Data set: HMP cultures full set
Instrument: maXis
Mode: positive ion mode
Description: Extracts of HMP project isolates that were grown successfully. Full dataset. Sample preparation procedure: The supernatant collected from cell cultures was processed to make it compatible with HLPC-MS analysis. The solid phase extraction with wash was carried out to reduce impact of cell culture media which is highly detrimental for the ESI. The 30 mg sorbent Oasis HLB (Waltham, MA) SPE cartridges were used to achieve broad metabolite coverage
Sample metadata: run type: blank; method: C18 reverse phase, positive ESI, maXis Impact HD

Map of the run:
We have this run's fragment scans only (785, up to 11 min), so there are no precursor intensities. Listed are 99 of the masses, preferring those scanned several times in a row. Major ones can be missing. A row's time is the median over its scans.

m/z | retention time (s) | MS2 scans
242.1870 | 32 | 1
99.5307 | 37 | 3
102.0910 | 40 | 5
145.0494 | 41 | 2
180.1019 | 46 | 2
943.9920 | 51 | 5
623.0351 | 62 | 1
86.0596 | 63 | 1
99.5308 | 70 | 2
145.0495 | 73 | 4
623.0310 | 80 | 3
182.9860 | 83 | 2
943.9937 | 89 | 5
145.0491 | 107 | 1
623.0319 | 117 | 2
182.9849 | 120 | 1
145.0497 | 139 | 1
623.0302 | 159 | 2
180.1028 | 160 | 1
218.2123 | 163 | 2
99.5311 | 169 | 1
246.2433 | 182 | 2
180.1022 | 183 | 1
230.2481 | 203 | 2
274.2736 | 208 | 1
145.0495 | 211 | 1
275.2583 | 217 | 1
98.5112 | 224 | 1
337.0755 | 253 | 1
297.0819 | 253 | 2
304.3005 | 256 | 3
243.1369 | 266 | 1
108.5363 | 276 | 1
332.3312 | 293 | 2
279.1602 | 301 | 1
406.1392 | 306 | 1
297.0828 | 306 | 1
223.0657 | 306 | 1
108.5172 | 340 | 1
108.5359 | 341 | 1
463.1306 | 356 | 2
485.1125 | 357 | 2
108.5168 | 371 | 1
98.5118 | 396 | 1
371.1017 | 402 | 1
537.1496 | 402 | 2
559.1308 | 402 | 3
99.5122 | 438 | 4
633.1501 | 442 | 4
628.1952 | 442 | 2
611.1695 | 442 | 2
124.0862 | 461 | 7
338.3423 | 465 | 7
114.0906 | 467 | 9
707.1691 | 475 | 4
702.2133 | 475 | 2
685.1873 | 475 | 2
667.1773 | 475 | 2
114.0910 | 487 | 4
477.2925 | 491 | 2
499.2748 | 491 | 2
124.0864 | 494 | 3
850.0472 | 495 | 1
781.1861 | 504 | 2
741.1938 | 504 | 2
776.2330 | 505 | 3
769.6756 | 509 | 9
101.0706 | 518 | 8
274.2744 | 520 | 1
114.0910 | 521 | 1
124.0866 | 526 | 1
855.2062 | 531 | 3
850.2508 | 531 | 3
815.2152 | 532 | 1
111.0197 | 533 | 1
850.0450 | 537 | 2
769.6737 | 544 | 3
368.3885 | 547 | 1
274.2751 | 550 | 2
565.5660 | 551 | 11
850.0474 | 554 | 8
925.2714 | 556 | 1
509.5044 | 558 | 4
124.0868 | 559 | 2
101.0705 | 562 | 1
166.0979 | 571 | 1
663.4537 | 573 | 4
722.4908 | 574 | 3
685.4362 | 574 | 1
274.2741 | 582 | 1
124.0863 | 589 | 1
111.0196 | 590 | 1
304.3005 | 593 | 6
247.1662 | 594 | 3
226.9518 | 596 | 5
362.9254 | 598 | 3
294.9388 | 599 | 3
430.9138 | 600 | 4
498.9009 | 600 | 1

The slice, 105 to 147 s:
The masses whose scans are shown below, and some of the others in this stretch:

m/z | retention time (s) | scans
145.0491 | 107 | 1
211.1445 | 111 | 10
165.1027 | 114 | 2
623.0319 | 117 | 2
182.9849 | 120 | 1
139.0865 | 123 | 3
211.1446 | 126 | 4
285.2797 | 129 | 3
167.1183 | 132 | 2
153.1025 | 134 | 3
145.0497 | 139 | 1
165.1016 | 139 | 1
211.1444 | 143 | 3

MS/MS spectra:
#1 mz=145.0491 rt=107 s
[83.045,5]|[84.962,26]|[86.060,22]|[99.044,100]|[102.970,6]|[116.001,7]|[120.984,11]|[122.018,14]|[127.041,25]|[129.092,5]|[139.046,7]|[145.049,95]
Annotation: Precursor loses CH2O2 to 99.044. The ion is C6H9O4+. This scan alone may not settle the call.

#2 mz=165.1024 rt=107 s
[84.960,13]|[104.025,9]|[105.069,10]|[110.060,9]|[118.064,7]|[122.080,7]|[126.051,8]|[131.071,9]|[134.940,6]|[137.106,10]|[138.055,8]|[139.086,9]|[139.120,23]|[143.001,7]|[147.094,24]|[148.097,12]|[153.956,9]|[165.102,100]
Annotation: Precursor loses CO to 137.106. Tentative composition C9H13N2O+. This scan alone may not settle the call.

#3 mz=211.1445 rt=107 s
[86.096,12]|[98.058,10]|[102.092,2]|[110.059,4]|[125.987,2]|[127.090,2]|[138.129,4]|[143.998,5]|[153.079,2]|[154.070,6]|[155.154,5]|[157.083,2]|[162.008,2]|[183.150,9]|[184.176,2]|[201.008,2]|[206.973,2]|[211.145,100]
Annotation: Precursor loses CO to 183.150. [M+H]+ of C11H18N2O2; a weak lead is Cyclo(proline-leucine), CC(C)CC1NC(=O)C2CCCN2C1=O or something close to it.

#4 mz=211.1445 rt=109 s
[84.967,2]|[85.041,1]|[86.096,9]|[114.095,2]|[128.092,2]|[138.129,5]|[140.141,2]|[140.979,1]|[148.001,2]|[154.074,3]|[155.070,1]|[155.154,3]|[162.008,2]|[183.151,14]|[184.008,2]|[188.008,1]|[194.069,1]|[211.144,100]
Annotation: C11H19N2O2+; most likely C11H18N2O2 as [M+H]+. No structure assigned.

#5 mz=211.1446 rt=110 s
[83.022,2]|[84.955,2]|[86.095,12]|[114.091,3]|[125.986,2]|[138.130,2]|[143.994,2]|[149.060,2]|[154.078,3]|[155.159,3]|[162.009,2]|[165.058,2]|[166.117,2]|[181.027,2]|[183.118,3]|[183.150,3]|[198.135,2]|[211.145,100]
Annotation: Precursor loses CO to 183.150. Tentative composition C11H19N2O2+.

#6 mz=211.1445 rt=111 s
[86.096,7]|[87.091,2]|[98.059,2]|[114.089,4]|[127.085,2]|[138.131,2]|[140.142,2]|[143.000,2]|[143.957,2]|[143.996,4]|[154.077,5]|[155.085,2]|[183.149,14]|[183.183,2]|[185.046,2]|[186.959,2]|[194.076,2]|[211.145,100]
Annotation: Precursor loses CO to 183.149. [M+H]+ of C11H18N2O2; a weak lead is Cyclo(proline-leucine), CC(C)CC1NC(=O)C2CCCN2C1=O or something close to it.

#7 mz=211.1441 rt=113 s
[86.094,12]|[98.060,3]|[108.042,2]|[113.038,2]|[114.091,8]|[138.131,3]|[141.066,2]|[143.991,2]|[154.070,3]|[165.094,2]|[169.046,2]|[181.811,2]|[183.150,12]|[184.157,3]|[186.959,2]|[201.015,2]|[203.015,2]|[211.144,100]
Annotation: Precursor loses CO to 183.150. The ion is C11H19N2O2+.

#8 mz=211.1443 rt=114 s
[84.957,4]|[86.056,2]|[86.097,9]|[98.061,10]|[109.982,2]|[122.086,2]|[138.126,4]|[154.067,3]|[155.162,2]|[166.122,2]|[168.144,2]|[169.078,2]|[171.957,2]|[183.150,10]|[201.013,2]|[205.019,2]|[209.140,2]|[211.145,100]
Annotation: Precursor loses CO to 183.150, CH3NO to 166.122. [M+H]+ of C11H18N2O2; a weak lead is Cyclo(proline-leucine), CC(C)CC1NC(=O)C2CCCN2C1=O or something close to it.

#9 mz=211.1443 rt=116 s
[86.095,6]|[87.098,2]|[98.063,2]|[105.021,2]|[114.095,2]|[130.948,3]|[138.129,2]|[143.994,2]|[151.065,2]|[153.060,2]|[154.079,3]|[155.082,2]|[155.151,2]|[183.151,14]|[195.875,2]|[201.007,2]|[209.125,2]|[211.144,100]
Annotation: Precursor loses C4H8 to 155.082. The ion is C11H19N2O2+.

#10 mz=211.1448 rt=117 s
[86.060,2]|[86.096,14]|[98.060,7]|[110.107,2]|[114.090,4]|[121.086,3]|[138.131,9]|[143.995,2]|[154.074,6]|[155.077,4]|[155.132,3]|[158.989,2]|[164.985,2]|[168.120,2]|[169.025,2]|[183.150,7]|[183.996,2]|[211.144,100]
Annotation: Precursor loses CO to 183.150. [M+H]+ of C11H18N2O2; a weak lead is Cyclo(proline-leucine), CC(C)CC1NC(=O)C2CCCN2C1=O or something close to it.

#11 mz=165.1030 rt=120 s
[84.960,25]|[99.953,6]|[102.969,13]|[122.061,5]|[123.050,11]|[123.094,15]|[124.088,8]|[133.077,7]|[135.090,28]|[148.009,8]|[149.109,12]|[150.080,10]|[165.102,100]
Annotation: Precursor loses CH4O to 133.077. Tentative composition C9H13N2O+. This scan alone may not settle the call.

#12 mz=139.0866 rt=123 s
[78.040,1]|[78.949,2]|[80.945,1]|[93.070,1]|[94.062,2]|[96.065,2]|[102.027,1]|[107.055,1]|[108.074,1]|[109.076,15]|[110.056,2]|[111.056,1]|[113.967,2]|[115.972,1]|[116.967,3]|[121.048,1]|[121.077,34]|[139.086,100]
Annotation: Precursor loses H2O to 121.077, CH2O to 109.076. C7H11N2O+; most likely C7H10N2O as [M+H]+. No structure assigned. This scan alone may not settle the call.
Possible structures for C7H10N2O [M+H]+ (probability):
(3-amino-5-methyl-4-pyridinyl)methanol, Cc1cncc(N)c1CO, p=24%
3-(2-methyl-1H-imidazol-5-yl)prop-2-en-1-ol, Cc1ncc(C=CCO)[nH]1, p=10%
[(2-methyl-3-pyridinyl)amino]methanol, Cc1ncccc1NCO, p=3%
something else, p=63%

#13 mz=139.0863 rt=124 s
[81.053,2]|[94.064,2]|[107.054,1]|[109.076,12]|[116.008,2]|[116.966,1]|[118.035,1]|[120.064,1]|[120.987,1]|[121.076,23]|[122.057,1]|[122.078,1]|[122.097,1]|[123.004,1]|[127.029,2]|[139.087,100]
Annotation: Precursor loses H2O to 121.076, CH2O to 109.076. C7H11N2O+; most likely C7H10N2O as [M+H]+. No structure assigned. This scan alone may not settle the call.

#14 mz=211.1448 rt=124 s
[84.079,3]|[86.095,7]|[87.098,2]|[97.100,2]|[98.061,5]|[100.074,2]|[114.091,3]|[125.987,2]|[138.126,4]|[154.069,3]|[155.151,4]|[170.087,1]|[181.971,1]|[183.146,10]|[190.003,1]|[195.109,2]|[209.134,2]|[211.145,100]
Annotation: The ion is C11H19N2O2+.

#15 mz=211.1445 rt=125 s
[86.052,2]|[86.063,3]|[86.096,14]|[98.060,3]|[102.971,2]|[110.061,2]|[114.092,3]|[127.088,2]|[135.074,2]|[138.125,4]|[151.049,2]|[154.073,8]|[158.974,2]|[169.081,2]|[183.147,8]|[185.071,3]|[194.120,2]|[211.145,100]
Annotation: Low-mass fragments fit 114.092 C6H12NO+, 110.061 C6H8NO+, 86.096 C5H12N+. Ranked ion formulas (unconfirmed): C11H19N2O2+ 0.88. The first would be C11H18N2O2 as [M+H]+. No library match.

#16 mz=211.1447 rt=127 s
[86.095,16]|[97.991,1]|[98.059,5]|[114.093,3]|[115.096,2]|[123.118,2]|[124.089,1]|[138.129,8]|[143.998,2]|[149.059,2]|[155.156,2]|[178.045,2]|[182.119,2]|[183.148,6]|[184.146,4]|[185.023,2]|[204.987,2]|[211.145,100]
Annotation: [M+H]+ of C11H18N2O2; a weak lead is Cyclo(proline-leucine), CC(C)CC1NC(=O)C2CCCN2C1=O or something close to it. Likely class: Carboxylic acids and derivatives.
Possible structures for C11H18N2O2 [M+H]+ (probability):
Cyclo(proline-leucine), CC(C)CC1NC(=O)C2CCCN2C1=O, p=32%
CCCCC1NC(=O)C2CCCN2C1=O, p=4%
something else, p=64%

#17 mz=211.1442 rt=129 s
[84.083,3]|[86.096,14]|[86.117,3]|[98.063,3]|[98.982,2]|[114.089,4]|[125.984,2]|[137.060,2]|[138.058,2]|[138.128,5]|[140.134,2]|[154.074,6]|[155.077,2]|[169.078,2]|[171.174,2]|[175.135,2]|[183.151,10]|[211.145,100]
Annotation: [M+H]+ of C11H18N2O2; a weak lead is Cyclo(proline-leucine), CC(C)CC1NC(=O)C2CCCN2C1=O or something close to it.

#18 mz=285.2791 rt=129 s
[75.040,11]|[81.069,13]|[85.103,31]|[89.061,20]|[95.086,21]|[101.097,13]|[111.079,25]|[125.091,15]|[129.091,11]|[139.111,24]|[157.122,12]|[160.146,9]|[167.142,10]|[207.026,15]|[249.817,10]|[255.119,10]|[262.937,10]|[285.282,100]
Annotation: Low-mass fragments fit 157.122 C9H17O2+. No confident formula. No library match.

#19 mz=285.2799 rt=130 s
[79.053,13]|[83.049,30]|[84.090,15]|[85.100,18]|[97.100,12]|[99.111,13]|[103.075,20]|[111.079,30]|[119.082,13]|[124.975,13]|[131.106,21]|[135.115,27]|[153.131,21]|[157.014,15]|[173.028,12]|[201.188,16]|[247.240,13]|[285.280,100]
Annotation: Tentative composition C18H37O2+.

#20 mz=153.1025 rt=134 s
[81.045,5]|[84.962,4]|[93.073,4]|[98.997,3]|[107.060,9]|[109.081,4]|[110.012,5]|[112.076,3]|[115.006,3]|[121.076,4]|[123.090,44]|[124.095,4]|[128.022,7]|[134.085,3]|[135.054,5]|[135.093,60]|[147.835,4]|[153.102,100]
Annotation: Precursor loses C2H6O to 107.060. The ion is C8H13N2O+. This scan alone may not settle the call.

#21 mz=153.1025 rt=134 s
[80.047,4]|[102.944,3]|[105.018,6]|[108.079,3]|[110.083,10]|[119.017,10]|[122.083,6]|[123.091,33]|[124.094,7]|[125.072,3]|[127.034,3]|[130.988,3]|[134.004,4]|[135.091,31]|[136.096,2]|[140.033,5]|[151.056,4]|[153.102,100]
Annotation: Precursor loses H2O to 135.091, CH2O to 123.091. C8H13N2O+; most likely C8H12N2O as [M+H]+. No structure assigned. This scan alone may not settle the call.

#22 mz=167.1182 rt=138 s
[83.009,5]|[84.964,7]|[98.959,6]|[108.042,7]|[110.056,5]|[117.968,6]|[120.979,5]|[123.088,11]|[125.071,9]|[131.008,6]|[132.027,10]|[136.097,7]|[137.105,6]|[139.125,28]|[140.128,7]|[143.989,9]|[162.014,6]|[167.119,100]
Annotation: Precursor loses C3H6 to 125.071. No confident formula. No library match.

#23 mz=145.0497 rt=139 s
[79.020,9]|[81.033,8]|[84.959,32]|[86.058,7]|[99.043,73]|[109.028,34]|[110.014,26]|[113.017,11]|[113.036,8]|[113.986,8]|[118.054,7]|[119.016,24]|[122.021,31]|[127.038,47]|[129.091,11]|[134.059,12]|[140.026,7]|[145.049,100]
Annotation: Precursor loses H2O to 127.038, 2 H2O to 109.028, CH2O2 to 99.043, CH2O2 + H2O to 81.033. The ion is C6H9O4+.

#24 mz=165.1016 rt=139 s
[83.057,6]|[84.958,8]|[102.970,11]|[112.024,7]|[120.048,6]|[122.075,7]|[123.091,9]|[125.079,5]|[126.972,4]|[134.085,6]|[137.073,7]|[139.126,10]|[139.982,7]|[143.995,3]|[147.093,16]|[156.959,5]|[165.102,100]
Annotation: Precursor loses C2H2O to 123.091. Tentative composition C9H13N2O+.

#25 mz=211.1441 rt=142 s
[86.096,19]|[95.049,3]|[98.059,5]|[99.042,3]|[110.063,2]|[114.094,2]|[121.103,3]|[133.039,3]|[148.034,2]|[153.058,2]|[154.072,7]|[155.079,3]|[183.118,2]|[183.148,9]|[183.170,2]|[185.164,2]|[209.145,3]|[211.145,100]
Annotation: Precursor loses CO to 183.148. The ion is C11H19N2O2+.

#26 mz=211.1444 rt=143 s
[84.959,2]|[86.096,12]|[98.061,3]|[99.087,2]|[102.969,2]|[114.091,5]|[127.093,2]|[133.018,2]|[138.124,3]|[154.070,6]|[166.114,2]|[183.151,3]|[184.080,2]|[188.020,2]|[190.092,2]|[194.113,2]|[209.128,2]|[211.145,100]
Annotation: [M+H]+ of C11H18N2O2; a weak lead is Cyclo(proline-leucine), CC(C)CC1NC(=O)C2CCCN2C1=O or something close to it.

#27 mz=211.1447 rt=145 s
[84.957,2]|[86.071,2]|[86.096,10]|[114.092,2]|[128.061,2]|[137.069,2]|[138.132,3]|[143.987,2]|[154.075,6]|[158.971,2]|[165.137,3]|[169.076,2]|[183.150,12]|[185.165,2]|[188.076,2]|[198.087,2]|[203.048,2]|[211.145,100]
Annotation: Precursor loses CO to 183.150. [M+H]+ of C11H18N2O2; a weak lead is Cyclo(proline-leucine), CC(C)CC1NC(=O)C2CCCN2C1=O or something close to it.

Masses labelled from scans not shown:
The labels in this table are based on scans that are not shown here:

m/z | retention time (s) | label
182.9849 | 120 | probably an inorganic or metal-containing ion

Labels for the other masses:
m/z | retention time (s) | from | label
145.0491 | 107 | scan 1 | probably C6H9O4+
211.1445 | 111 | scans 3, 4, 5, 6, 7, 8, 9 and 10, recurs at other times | tentatively Cyclo(proline-leucine) or an isomer, C11H18N2O2 [M+H]+ (perhaps background, or a peak's tail)
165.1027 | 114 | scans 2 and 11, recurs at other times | tentatively C9H13N2O+ (perhaps background, or a peak's tail)
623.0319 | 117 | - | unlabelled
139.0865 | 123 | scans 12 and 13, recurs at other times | probably C7H10N2O [M+H]+ (perhaps background, or a peak's tail)
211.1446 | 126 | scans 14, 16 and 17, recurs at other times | tentatively Cyclo(proline-leucine) or an isomer, C11H18N2O2 [M+H]+ (perhaps background, or a peak's tail)
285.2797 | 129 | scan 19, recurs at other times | tentatively C18H37O2+ (perhaps background, or a peak's tail)
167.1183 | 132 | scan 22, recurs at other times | unlabelled (perhaps background, or a peak's tail)
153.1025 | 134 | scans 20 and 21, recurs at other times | probably C8H12N2O [M+H]+ (perhaps background, or a peak's tail)
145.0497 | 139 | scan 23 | probably C6H9O4+
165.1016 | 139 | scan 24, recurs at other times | tentatively C9H13N2O+ (perhaps background, or a peak's tail)
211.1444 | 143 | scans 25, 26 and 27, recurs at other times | tentatively Cyclo(proline-leucine) or an isomer, C11H18N2O2 [M+H]+ (perhaps background, or a peak's tail)